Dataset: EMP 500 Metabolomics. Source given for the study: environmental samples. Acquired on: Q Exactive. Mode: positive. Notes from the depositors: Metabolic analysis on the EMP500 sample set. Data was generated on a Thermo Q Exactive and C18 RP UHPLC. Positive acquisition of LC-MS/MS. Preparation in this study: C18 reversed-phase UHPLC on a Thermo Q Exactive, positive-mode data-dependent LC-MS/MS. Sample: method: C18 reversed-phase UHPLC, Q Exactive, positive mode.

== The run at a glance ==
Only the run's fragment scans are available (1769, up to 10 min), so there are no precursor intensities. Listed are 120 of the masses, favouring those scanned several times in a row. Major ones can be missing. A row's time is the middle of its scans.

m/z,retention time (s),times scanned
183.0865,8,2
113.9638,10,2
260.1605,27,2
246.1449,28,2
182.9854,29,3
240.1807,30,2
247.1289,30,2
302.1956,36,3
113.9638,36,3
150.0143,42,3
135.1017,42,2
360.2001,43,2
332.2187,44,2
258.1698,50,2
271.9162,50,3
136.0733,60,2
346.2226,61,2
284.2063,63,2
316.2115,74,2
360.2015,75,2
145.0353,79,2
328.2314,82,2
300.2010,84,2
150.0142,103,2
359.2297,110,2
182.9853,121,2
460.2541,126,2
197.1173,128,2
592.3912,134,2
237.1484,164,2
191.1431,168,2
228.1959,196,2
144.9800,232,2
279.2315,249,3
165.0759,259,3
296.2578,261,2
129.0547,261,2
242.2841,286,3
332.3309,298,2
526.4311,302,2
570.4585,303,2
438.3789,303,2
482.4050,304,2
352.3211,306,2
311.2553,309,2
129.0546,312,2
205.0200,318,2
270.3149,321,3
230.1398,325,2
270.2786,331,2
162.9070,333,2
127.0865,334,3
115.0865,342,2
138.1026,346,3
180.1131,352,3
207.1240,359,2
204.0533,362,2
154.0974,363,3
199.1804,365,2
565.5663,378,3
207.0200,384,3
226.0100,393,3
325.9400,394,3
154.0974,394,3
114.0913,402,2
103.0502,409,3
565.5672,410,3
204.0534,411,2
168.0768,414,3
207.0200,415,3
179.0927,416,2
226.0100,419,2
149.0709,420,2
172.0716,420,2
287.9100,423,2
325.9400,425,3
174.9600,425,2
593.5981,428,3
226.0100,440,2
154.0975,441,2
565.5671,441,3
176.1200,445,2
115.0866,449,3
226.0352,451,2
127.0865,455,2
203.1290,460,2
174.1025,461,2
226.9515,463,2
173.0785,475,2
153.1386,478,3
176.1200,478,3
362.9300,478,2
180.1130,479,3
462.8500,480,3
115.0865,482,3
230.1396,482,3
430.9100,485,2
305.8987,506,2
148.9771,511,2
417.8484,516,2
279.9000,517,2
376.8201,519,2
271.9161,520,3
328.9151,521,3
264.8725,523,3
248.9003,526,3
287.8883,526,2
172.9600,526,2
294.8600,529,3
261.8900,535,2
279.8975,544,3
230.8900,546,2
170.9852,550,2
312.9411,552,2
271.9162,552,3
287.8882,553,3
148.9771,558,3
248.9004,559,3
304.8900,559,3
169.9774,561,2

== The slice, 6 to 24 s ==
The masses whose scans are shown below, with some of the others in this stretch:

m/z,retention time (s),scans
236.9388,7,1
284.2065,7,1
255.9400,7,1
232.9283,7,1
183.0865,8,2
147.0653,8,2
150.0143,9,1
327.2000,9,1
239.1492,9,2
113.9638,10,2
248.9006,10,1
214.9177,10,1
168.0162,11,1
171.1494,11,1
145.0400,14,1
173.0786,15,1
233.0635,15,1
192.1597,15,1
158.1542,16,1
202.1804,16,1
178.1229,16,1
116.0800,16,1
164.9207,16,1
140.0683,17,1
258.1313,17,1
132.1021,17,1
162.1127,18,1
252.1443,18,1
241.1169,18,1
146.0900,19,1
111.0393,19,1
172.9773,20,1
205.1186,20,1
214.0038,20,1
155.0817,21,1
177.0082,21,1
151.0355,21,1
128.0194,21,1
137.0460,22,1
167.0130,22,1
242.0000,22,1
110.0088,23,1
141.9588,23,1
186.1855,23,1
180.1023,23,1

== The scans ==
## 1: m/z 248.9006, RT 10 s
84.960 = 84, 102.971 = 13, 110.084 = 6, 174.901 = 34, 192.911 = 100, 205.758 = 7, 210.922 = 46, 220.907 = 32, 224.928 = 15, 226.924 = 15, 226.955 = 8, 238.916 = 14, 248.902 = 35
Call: Reads as inorganic or metal-containing ion.

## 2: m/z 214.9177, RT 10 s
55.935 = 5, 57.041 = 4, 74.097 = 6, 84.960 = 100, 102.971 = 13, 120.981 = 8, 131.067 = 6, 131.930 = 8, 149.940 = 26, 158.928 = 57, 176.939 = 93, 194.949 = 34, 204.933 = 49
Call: Reads as inorganic or metal-containing ion.

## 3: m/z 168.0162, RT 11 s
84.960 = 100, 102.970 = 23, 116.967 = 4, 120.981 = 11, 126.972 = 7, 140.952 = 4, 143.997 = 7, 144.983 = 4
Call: Reads as inorganic or metal-containing ion.

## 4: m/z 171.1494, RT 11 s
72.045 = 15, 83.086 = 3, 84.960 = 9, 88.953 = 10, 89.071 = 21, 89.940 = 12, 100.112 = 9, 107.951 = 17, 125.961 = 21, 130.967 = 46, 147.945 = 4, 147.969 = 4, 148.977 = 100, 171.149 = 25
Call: Best ion formula, uncertain: C9H19N2O+. Much of the strong signal is not assigned to this ion.

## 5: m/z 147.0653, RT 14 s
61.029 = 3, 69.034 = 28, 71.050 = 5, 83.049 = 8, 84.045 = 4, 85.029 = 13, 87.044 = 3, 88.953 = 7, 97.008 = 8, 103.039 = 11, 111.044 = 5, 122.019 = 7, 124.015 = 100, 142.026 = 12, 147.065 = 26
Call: Ion formula C6H11O4+; adduct and structure open. Much of the strong signal is not assigned to this ion.

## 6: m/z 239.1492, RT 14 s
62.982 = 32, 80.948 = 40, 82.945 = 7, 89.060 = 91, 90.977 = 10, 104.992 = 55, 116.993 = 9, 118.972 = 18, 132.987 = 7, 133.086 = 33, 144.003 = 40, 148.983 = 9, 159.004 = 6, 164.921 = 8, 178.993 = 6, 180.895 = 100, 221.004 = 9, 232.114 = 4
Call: Ion formula C10H23O6+; adduct and structure open. A better scan would help confirm this. Much of the strong signal is not assigned to this ion.

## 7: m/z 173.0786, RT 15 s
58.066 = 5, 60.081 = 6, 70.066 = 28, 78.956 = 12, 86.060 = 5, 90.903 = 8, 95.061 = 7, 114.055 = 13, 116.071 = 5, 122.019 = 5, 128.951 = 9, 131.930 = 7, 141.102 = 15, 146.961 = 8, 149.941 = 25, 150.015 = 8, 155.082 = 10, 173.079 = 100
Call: Small ions: 116.071 C5H10NO2+, 114.055 C5H8NO2+, 95.061 C5H7N2+, 70.066 C4H8N+. Possible markers: 70.066 (proline immonium). Formula: undetermined. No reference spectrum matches.

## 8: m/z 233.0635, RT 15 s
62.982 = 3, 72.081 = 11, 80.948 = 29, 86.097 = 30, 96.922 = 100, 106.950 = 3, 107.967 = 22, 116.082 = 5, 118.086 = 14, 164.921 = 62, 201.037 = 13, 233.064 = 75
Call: Losses from the precursor: CH4O to 201.037. Formula: undetermined. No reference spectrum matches.

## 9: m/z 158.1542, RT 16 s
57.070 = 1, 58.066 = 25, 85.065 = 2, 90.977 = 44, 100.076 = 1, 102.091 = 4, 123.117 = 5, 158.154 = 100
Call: Ion C9H20NO+, likely [M+H]+ of C9H19NO; structure open.

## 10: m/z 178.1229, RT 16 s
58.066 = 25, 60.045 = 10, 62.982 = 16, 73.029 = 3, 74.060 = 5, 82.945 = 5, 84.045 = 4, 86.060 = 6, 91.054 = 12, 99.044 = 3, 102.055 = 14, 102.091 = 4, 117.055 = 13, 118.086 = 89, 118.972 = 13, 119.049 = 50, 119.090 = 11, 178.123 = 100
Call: Best ion formula, uncertain: C11H16NO+.

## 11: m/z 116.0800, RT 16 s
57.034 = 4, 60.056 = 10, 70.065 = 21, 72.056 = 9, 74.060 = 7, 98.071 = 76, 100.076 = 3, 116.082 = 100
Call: Ion C4H10N3O+, likely [M+H]+ of C4H9N3O; structure open.
Fragment ions:
  116.082: precursor
  98.071: C4H8N3+ loss of H2O
  74.060: C3H8NO+ loss of CH2N2
  57.034: C3H5O+ loss of CH5N3

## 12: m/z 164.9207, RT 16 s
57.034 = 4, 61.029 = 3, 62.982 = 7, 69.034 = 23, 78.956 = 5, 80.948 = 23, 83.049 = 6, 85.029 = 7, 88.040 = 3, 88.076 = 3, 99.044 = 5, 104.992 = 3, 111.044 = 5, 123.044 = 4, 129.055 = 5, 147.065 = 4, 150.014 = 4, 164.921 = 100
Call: Formula: undetermined. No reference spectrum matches.

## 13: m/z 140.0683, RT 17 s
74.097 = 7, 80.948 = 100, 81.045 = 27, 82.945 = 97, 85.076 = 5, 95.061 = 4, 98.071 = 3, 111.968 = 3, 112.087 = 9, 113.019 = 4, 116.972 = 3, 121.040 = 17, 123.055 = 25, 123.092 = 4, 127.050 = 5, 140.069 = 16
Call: Small ions: 81.045 C4H5N2+. Formula: undetermined. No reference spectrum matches.

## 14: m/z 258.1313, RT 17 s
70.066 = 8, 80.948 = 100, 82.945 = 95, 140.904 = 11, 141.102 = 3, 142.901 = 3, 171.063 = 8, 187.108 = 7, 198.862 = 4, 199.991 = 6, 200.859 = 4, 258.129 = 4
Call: Best ion formula, uncertain: C10H21NNaO5+. Another ion of the same compound would help confirm this. Much of the strong signal is not assigned to this ion.

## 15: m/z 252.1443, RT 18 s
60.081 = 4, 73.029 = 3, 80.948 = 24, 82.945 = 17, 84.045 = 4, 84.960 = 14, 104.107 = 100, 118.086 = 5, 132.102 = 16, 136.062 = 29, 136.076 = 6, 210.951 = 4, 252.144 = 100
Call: Best ion formula, uncertain: C10H22NO6+. Another ion of the same compound would help confirm this.
Fragment ions:
  252.144: precursor
  136.076: C8H10NO+
  132.102: C6H14NO2+ loss of C4H8O4
  118.086: C5H12NO2+ loss of C5H10O4
  104.107: C5H14NO+ loss of C5H8O5

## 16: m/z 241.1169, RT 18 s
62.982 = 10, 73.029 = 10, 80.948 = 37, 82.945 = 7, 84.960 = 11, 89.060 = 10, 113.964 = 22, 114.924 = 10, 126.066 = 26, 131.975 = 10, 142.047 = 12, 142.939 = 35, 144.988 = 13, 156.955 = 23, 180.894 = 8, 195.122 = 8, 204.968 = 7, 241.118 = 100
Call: Small ions: 89.060 C4H9O2+, 73.029 C3H5O2+. Possible markers: 89.060 (polyethylene glycol unit). Formula: undetermined. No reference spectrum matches.

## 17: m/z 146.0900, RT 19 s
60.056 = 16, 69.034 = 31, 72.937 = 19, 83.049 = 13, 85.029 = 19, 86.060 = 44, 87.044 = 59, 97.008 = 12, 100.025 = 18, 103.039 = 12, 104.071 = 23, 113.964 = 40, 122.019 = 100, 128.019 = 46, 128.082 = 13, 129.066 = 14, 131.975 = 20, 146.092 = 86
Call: Ion C5H12N3O2+, likely [M+H]+ of C5H11N3O2; structure open.

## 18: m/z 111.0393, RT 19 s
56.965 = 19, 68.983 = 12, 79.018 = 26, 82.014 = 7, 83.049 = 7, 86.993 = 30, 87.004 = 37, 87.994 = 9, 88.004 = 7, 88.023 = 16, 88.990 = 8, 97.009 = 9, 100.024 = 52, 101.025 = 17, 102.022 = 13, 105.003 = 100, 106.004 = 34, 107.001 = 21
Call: Formula: undetermined. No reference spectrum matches.

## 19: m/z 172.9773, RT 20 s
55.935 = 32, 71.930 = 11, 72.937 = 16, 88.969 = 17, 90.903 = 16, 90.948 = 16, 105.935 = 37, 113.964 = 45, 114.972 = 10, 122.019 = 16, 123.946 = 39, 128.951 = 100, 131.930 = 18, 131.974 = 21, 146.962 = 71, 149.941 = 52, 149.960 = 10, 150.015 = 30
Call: Reads as inorganic or metal-containing ion.

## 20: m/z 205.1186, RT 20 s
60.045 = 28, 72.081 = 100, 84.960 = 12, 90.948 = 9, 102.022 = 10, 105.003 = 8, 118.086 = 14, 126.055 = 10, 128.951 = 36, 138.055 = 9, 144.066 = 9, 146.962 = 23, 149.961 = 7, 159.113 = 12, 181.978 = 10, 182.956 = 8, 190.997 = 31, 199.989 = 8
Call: Ion C8H17N2O4+, likely [M+H]+ of C8H16N2O4; structure open. Class: Carboxylic acids and derivatives.
Fragment ions:
  159.113: C7H15N2O2+ loss of CH2O2
  144.066: C6H10NO3+ loss of C2H7NO
  138.055: C7H8NO2+
  126.055: C6H8NO2+
  118.086: C5H12NO2+ loss of C3H5NO2
  72.081: C4H10N+ loss of C4H7NO4
  60.045: C2H6NO+ loss of C6H11NO3

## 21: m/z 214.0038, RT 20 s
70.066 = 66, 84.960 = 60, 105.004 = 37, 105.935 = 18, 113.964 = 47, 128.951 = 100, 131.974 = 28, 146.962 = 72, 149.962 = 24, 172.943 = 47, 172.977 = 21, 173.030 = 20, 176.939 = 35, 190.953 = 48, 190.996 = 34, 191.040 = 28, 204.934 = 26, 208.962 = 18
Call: Reads as inorganic or metal-containing ion.

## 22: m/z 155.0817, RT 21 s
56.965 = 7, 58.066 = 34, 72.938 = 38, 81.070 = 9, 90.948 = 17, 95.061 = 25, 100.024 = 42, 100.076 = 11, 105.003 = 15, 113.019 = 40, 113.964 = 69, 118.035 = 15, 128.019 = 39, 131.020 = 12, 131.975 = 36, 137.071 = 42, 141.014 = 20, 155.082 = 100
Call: Ion formula C7H11N2O2+; adduct and structure open. Much of the strong signal is not assigned to this ion.

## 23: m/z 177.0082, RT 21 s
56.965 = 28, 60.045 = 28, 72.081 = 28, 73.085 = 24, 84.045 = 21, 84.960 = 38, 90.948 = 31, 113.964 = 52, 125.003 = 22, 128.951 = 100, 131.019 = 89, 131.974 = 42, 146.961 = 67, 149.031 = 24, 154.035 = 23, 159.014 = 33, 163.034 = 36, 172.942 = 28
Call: Reads as calcium adduct ion (CaC4H9O5+). A better scan would help confirm this.

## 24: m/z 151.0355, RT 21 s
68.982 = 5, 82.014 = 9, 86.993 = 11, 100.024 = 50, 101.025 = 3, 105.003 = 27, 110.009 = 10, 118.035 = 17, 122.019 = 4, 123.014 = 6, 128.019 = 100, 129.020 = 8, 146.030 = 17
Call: Reads as magnesium adduct ion (MgC5H7N2O2+).

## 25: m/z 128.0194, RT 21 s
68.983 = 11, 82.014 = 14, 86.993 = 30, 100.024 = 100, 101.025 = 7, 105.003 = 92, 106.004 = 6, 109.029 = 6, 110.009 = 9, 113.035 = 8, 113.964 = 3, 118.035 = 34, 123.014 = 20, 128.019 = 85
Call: Reads as magnesium adduct ion (MgC3H6NO3+).

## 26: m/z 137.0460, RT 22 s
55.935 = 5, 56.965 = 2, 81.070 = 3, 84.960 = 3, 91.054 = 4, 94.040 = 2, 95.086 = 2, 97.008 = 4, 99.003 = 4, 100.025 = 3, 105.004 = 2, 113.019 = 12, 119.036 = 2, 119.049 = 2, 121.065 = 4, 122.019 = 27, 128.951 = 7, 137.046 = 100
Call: Ion C5H5N4O+, likely [M+H]+ of C5H4N4O; structure open.

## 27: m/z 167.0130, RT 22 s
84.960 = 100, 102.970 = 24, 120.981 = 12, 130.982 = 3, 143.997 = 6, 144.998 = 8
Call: Reads as inorganic or metal-containing ion.

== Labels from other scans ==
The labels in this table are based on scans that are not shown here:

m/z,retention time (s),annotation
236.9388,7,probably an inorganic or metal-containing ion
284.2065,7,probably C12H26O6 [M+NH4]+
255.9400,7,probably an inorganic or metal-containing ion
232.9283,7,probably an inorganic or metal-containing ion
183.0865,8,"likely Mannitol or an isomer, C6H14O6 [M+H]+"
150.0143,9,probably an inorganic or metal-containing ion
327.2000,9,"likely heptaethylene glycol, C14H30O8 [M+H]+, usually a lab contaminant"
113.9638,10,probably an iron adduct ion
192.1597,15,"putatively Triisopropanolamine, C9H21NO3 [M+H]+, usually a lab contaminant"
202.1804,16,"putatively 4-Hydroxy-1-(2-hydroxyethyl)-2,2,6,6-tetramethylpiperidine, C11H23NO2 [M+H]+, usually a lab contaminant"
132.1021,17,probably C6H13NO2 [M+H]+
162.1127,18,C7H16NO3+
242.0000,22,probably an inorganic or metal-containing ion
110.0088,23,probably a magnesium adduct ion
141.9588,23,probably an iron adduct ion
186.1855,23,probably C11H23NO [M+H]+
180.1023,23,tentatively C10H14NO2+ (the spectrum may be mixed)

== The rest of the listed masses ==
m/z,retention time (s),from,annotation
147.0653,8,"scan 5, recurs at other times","probably C6H11O4+ (the spectrum may be mixed) (perhaps background, or a peak's tail)"
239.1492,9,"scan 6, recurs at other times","probably C10H23O6+ (the spectrum may be mixed) (perhaps background, or a peak's tail)"
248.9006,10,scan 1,probably an inorganic or metal-containing ion
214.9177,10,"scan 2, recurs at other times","probably an inorganic or metal-containing ion (perhaps background, or a peak's tail)"
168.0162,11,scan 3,probably an inorganic or metal-containing ion
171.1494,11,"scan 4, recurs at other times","tentatively C9H19N2O+ (the spectrum may be mixed) (perhaps background, or a peak's tail)"
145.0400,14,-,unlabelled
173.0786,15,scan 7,unlabelled
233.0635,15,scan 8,unlabelled
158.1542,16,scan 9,probably C9H19NO [M+H]+
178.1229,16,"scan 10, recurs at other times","tentatively C11H16NO+ (perhaps background, or a peak's tail)"
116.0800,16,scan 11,probably C4H9N3O [M+H]+
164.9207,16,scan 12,unlabelled
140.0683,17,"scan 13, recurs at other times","unlabelled (perhaps background, or a peak's tail)"
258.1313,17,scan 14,tentatively C10H21NNaO5+ (the spectrum may be mixed)
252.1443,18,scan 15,tentatively C10H22NO6+
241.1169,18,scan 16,unlabelled
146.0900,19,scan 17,probably C5H11N3O2 [M+H]+
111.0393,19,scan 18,unlabelled
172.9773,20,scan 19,probably an inorganic or metal-containing ion
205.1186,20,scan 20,probably C8H16N2O4 [M+H]+
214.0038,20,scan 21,probably an inorganic or metal-containing ion
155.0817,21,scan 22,probably C7H11N2O2+ (the spectrum may be mixed)
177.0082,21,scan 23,probably a calcium adduct ion
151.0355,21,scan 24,probably a magnesium adduct ion
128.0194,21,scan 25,probably a magnesium adduct ion
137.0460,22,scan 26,probably C5H4N4O [M+H]+
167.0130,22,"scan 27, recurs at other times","probably an inorganic or metal-containing ion (perhaps background, or a peak's tail)"